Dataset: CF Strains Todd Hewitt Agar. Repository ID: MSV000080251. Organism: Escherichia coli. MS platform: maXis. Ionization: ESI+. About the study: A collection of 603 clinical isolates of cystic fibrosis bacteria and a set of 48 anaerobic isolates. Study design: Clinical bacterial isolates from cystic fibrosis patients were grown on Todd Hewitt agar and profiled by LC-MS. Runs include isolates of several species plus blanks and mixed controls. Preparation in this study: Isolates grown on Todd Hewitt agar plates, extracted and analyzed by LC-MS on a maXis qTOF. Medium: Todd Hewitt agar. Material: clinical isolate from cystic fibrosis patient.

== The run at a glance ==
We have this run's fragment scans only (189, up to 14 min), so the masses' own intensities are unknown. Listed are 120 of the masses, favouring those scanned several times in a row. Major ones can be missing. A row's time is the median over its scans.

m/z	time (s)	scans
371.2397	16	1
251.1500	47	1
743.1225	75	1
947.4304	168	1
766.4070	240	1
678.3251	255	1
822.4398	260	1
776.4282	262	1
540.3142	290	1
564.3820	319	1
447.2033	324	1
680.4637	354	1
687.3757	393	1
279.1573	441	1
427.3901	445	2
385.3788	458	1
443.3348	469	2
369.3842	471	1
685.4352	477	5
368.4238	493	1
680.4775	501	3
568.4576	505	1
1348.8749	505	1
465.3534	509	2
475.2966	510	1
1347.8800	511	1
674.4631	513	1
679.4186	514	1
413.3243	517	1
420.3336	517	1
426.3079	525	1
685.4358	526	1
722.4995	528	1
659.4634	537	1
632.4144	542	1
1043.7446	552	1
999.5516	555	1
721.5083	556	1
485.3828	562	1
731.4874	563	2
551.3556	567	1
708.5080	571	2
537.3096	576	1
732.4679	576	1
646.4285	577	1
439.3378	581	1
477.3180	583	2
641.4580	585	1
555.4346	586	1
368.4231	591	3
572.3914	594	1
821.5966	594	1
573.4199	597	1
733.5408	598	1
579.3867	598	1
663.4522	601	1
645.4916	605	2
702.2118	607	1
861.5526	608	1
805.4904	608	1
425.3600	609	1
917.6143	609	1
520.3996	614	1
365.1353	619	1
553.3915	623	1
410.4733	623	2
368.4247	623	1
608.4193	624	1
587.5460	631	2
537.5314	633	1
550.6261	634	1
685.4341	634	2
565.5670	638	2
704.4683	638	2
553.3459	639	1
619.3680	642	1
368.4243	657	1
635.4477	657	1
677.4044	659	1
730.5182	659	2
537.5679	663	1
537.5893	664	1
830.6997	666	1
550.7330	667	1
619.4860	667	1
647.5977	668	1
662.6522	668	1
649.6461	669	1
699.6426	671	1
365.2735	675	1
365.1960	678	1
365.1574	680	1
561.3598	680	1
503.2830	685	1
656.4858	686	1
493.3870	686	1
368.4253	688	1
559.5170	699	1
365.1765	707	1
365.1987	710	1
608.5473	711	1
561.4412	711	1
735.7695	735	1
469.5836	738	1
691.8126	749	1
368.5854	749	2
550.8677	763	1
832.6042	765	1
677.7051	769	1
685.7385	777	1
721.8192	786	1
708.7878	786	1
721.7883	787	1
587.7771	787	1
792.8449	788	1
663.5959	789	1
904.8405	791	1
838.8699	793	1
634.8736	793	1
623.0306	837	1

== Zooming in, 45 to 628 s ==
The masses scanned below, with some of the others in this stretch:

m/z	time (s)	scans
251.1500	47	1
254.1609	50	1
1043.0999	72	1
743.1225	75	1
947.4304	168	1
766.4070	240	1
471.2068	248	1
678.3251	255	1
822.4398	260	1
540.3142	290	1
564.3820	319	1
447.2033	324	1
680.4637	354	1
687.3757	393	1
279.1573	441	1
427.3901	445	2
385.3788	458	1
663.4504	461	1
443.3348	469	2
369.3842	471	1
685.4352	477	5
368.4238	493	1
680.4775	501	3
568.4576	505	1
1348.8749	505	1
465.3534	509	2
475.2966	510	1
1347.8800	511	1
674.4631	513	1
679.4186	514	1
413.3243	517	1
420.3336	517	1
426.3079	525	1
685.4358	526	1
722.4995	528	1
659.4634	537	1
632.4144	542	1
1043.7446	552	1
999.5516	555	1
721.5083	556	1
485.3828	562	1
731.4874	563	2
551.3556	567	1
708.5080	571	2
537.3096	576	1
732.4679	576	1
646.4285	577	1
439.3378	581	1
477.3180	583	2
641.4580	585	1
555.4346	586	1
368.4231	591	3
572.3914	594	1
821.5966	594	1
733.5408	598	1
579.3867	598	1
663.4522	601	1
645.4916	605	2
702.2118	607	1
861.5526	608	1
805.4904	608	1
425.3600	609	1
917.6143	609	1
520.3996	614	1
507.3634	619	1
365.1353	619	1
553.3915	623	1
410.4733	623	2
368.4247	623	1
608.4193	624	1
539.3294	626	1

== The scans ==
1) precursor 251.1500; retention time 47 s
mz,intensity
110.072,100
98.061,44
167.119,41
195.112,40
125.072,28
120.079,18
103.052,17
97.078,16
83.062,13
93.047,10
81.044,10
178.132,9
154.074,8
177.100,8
Best ion formula, uncertain: C12H19N4O2+.
Chance of each structure for C12H18N4O2 [M+H]+: Cyclo(histidyl-leucyl), CC(C)CC1NC(=O)C(Cc2cnc[nH]2)NC1=O 0.44; not listed 0.56
Peak formulas, by exact mass: 81.044 = C4H5N2+; 98.061 = C5H8NO+; 167.119 = C9H15N2O+; 178.132 = C10H16N3+; 195.112 = C10H15N2O2+

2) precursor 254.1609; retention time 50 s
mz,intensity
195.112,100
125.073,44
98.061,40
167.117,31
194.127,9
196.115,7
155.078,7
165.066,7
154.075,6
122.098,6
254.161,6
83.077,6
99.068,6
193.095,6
Best ion formula, uncertain: C10H24NO6+. This spectrum alone may not be enough to confirm it. Some main peaks are unassigned, so the spectrum may be mixed.

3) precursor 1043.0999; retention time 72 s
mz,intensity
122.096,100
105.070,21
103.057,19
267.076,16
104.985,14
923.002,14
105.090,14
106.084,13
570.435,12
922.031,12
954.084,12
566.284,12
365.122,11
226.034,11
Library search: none. No formula scored well. By mass alone: 122.096 C8H12N+, 105.090 C5H13O2+, 105.070 C8H9+.

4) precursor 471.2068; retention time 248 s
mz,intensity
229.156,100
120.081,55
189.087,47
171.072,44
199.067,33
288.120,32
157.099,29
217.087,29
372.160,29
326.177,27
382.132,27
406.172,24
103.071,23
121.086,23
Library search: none. No formula scored well. By mass alone: 120.081 C8H10N+. Possible markers: 120.081 (phenylalanine immonium).

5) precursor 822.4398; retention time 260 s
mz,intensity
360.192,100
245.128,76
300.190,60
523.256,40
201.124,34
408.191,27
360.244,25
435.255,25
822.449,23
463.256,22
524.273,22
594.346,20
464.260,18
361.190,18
Likely formula C42H59N7O10 ([M+H]+, ion C42H60N7O10+). This scan alone may not settle the call.
Chance of each structure for C42H59N7O10 [M+H]+: CC(C)CC(NC(=O)C(N)CO)C(=O)NC(C(=O)NC(Cc1ccc(O)cc1)C(=O)N1CCCC1C(=O)NC(Cc1ccccc1)C(=O)N1CCCC1C(=O)O)C(C)C (in silico) 0.08; CCC(C)C(NC(=O)C(N)CO)C(=O)NC(C(=O)NC(Cc1ccc(O)cc1)C(=O)N1CCCC1C(=O)NC(Cc1ccccc1)C(=O)N1CCCC1C(=O)O)C(C)C (in silico) 0.03; not listed 0.89
Peak formulas, by exact mass: 245.128 = C14H17N2O2+; 360.244 = C24H30N3+

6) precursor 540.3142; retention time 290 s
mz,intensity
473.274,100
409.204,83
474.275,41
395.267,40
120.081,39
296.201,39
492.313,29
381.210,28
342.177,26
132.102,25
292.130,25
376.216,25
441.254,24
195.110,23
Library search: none. No formula scored well. By mass alone: 120.081 C8H10N+. Possible markers: 120.081 (phenylalanine immonium).

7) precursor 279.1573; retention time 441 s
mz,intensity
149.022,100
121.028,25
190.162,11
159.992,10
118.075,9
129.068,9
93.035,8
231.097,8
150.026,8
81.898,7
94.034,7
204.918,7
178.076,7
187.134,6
Likely formula C16H22O4 ([M+H]+, ion C16H23O4+). Class: Benzene and substituted derivatives.
Chance of each structure for C16H22O4 [M+H]+: Dibutyl phthalate, CCCCOC(=O)c1ccccc1C(=O)OCCCC 0.29; Octyl hydrogen phthalate, CCCCCCCCOC(=O)c1ccccc1C(=O)O 0.11; Diisobutyl phthalate, CC(C)COC(=O)c1ccccc1C(=O)OCC(C)C 0.05; not listed 0.55
Peak formulas, by exact mass: 121.028 = C7H5O2+; 149.022 = C8H5O3+

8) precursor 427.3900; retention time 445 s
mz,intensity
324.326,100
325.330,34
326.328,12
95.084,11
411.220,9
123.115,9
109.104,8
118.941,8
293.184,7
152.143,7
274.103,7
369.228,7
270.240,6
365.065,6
[M+H]+ of C25H50N2O3; a weak lead is carboxymethyl-dimethyl-[3-(octadecanoylamino)propyl]azanium, CCCCCCCCCCCCCCCCCC(=O)NCCC[N+](C)(C)CC(=O)[O-] or something close to it. Class: Carboxylic acids and derivatives.
Peak formulas, by exact mass: 95.084 = C7H11+; 123.115 = C9H15+; 152.143 = C10H18N+; 270.240 = C16H32NO2+; 324.326 = C21H42NO+

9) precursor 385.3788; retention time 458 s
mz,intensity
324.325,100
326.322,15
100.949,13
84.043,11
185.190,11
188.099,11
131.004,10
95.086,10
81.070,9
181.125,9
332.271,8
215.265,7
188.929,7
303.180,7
Best ion formula, uncertain: C23H49N2O2+.
Chance of each structure for C23H48N2O2 [M+H]+: N,N-dimethyl-3-(octadecanoylamino)propan-1-amine oxide, CCCCCCCCCCCCCCCCCC(=O)NCCC[N+](C)(C)[O-] 0.19; not listed 0.81
Peak formulas, by exact mass: 81.070 = C6H9+; 95.086 = C7H11+; 185.190 = C12H25O+; 324.325 = C21H42NO+

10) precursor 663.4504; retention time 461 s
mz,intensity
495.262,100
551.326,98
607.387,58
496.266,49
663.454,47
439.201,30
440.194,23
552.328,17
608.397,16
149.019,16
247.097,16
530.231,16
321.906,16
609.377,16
[M+H]+ of C42H63O4P; a weak lead is Tris(2,4-di-tert-butylphenyl)phosphate, CC(C)(C)c1ccc(OP(=O)(Oc2ccc(C(C)(C)C)cc2C(C)(C)C)Oc2ccc(C(C)(C)C)cc2C(C)(C)C)c(C(C)(C)C)c1 or something close to it.

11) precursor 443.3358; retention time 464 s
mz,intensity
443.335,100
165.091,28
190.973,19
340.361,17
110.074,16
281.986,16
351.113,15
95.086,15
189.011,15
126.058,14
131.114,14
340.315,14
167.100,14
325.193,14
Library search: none. No formula scored well. By mass alone: 95.086 C7H11+.

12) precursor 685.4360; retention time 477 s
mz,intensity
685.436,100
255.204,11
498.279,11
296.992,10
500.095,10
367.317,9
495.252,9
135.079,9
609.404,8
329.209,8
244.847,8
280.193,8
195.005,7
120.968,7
The ion is C42H63NaO4P+. Another ion of the same compound would help confirm this.

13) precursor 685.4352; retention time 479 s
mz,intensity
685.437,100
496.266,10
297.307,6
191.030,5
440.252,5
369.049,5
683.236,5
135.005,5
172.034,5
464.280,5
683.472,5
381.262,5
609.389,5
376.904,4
Best ion formula, uncertain: C42H63NaO4P+. Another ion of the same compound would help confirm this.

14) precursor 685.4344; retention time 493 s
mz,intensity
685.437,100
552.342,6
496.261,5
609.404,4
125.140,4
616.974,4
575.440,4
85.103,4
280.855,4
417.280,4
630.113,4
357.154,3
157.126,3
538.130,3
The ion is C42H63NaO4P+. Another ion of the same compound would help confirm this.

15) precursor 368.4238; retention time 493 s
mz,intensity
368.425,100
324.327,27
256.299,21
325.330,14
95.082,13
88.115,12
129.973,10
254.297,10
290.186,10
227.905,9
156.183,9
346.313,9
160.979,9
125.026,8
Best ion formula, uncertain: C25H54N+. This scan alone may not settle the call.

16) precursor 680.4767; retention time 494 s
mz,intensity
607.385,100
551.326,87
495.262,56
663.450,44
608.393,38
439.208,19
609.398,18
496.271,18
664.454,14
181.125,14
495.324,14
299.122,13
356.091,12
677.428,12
Likely Tris(2,4-di-tert-butylphenyl)phosphate, CC(C)(C)c1ccc(OP(=O)(Oc2ccc(C(C)(C)C)cc2C(C)(C)C)Oc2ccc(C(C)(C)C)cc2C(C)(C)C)c(C(C)(C)C)c1 (C42H63O4P, [M+NH4]+). This scan alone may not settle the call.
Chance of each structure for C42H63O4P [M+NH4]+: Tris(2,4-di-tert-butylphenyl)phosphate, CC(C)(C)c1ccc(OP(=O)(Oc2ccc(C(C)(C)C)cc2C(C)(C)C)Oc2ccc(C(C)(C)C)cc2C(C)(C)C)c(C(C)(C)C)c1 0.72; not listed 0.28
Peak formulas, by exact mass: 495.262 = C30H40O4P+; 551.326 = C34H48O4P+; 607.385 = C38H56O4P+; 663.450 = C42H64O4P+

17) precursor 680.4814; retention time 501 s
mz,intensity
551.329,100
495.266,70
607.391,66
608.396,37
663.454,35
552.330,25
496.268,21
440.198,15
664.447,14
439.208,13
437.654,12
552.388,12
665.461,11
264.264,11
Likely Tris(2,4-di-tert-butylphenyl)phosphate, CC(C)(C)c1ccc(OP(=O)(Oc2ccc(C(C)(C)C)cc2C(C)(C)C)Oc2ccc(C(C)(C)C)cc2C(C)(C)C)c(C(C)(C)C)c1 or a close isomer (C42H63O4P, [M+NH4]+). Class: Organic phosphoric acids and derivatives.
Chance of each structure for C42H63O4P [M+NH4]+: Tris(2,4-di-tert-butylphenyl)phosphate, CC(C)(C)c1ccc(OP(=O)(Oc2ccc(C(C)(C)C)cc2C(C)(C)C)Oc2ccc(C(C)(C)C)cc2C(C)(C)C)c(C(C)(C)C)c1 0.37; not listed 0.63
Peak formulas, by exact mass: 440.198 = C25H31NO4P+; 495.266 = C30H40O4P+; 551.329 = C34H48O4P+; 607.391 = C38H56O4P+; 663.454 = C42H64O4P+; 664.447 = C41H63NO4P+

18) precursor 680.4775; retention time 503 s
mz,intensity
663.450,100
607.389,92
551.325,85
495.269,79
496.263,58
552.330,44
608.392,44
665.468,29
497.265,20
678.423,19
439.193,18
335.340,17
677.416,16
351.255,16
Best ion formula, uncertain: C42H67NO4P+.
Peak formulas, by exact mass: 496.263 = C29H39NO4P+; 551.325 = C34H48O4P+; 607.389 = C38H56O4P+; 663.450 = C42H64O4P+

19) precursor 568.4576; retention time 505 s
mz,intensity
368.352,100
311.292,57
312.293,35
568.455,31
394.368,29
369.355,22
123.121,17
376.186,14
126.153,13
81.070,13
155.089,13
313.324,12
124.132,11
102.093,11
Best ion formula, uncertain: C33H62NO6+.

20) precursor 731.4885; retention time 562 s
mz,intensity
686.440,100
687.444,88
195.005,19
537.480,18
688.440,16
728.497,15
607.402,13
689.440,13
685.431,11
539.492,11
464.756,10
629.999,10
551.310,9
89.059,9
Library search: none. No formula scored well. Mass differences fit C3H6 to 689.440. By mass alone: 89.059 C4H9O2+.

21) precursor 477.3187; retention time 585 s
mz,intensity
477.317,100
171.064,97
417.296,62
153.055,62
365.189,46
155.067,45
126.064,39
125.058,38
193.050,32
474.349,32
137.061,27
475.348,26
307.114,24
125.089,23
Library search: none. No formula scored well. Mass differences fit C2H4O2 to 417.296. By mass alone: 137.061 C8H9O2+.

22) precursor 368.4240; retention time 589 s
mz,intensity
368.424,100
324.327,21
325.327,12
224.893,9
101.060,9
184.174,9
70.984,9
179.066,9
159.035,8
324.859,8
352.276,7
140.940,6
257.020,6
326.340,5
Best ion formula, uncertain: C25H54N+. This scan alone may not settle the call.

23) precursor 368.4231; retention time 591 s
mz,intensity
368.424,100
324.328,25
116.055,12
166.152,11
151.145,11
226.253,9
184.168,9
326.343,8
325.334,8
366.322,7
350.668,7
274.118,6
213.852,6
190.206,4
Best ion formula, uncertain: C25H54N+. This scan alone may not settle the call.

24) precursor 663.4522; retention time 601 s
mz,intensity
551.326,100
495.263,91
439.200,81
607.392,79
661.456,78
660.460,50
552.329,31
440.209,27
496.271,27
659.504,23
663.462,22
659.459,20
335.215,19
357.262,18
[M+H]+ of C42H63O4P; a weak lead is Tris(2,4-di-tert-butylphenyl)phosphate, CC(C)(C)c1ccc(OP(=O)(Oc2ccc(C(C)(C)C)cc2C(C)(C)C)Oc2ccc(C(C)(C)C)cc2C(C)(C)C)c(C(C)(C)C)c1 or something close to it.

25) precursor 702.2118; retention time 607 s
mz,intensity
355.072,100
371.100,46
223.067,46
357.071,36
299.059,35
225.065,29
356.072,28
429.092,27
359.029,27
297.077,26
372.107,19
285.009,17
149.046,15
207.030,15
Reads as siloxane background ion. This scan alone may not settle the call.

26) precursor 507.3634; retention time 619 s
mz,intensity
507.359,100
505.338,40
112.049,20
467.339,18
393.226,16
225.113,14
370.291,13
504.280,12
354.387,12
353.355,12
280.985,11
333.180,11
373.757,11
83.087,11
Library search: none. No formula scored well. By mass alone: 112.049 C4H6N3O+.

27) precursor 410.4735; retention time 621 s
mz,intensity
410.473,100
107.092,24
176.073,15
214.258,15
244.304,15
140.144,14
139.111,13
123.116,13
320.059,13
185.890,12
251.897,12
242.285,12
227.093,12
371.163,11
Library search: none. No formula scored well. By mass alone: 140.144 C9H18N+.

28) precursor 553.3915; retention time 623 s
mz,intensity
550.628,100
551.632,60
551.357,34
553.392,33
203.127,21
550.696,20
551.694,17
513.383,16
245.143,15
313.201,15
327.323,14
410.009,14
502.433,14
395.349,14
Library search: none. No formula scored well.

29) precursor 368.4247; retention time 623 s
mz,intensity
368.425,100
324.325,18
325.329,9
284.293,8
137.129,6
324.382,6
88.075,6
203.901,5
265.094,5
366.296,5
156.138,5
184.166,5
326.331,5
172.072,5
Best ion formula, uncertain: C25H54N+.

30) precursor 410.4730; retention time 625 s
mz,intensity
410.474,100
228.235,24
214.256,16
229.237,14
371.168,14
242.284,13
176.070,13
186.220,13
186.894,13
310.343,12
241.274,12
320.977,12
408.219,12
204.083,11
Best ion formula, uncertain: C28H60N+.

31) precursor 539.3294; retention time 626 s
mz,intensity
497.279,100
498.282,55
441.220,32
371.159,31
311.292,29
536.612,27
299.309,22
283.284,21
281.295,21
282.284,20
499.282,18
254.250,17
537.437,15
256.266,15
Best ion formula, uncertain: C31H49NaO4P+. Another ion of the same compound would help confirm this. Some main peaks are unassigned, so the spectrum may be mixed.

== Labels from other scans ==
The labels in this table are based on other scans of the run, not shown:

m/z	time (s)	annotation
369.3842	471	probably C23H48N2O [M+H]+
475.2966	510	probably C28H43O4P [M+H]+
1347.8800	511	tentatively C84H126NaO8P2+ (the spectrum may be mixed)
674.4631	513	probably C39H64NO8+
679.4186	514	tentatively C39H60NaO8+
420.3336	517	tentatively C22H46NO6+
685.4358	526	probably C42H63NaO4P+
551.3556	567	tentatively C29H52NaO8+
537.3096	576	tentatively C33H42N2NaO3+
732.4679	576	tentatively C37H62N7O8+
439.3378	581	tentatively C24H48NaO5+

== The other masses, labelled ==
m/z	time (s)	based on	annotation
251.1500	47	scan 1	tentatively C12H19N4O2+
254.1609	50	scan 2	tentatively C10H24NO6+ (the spectrum may be mixed)
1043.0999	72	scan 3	unassigned
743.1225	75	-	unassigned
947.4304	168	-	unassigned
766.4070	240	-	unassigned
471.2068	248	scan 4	unassigned
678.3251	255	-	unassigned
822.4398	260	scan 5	probably C42H59N7O10 [M+H]+
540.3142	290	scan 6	unassigned
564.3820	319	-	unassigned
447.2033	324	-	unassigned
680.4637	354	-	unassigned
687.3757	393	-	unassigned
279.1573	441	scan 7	probably C16H22O4 [M+H]+
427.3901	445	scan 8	tentatively carboxymethyl-dimethyl-[3-(octadecanoylamino)propyl]azanium or an isomer, C25H50N2O3 [M+H]+, usually a lab contaminant
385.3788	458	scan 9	tentatively C23H49N2O2+
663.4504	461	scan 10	tentatively Tris(2,4-di-tert-butylphenyl)phosphate or an isomer, C42H63O4P [M+H]+, usually a lab contaminant
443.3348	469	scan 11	unassigned
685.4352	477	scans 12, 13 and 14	probably C42H63NaO4P+
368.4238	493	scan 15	tentatively C25H54N+
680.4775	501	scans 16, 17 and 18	likely Tris(2,4-di-tert-butylphenyl)phosphate, C42H63O4P [M+NH4]+, usually a lab contaminant
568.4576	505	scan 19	tentatively C33H62NO6+
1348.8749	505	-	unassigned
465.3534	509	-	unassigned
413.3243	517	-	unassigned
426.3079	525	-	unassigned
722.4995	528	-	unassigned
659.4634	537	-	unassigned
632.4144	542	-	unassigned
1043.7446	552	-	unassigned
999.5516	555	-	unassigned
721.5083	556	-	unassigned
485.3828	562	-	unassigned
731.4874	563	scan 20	unassigned
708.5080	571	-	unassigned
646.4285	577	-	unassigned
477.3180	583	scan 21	unassigned
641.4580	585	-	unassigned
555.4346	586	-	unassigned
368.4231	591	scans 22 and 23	tentatively C25H54N+
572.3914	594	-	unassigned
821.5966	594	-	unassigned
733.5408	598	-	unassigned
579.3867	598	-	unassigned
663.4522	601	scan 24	tentatively Tris(2,4-di-tert-butylphenyl)phosphate or an isomer, C42H63O4P [M+H]+, usually a lab contaminant
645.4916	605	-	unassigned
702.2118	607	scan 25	probably a siloxane background ion
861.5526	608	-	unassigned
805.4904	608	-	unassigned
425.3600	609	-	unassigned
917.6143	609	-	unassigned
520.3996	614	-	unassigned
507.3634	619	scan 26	unassigned
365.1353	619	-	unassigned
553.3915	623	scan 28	unassigned
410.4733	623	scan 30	tentatively C28H60N+
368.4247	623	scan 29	tentatively C25H54N+
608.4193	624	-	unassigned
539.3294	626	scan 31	tentatively C31H49NaO4P+ (the spectrum may be mixed)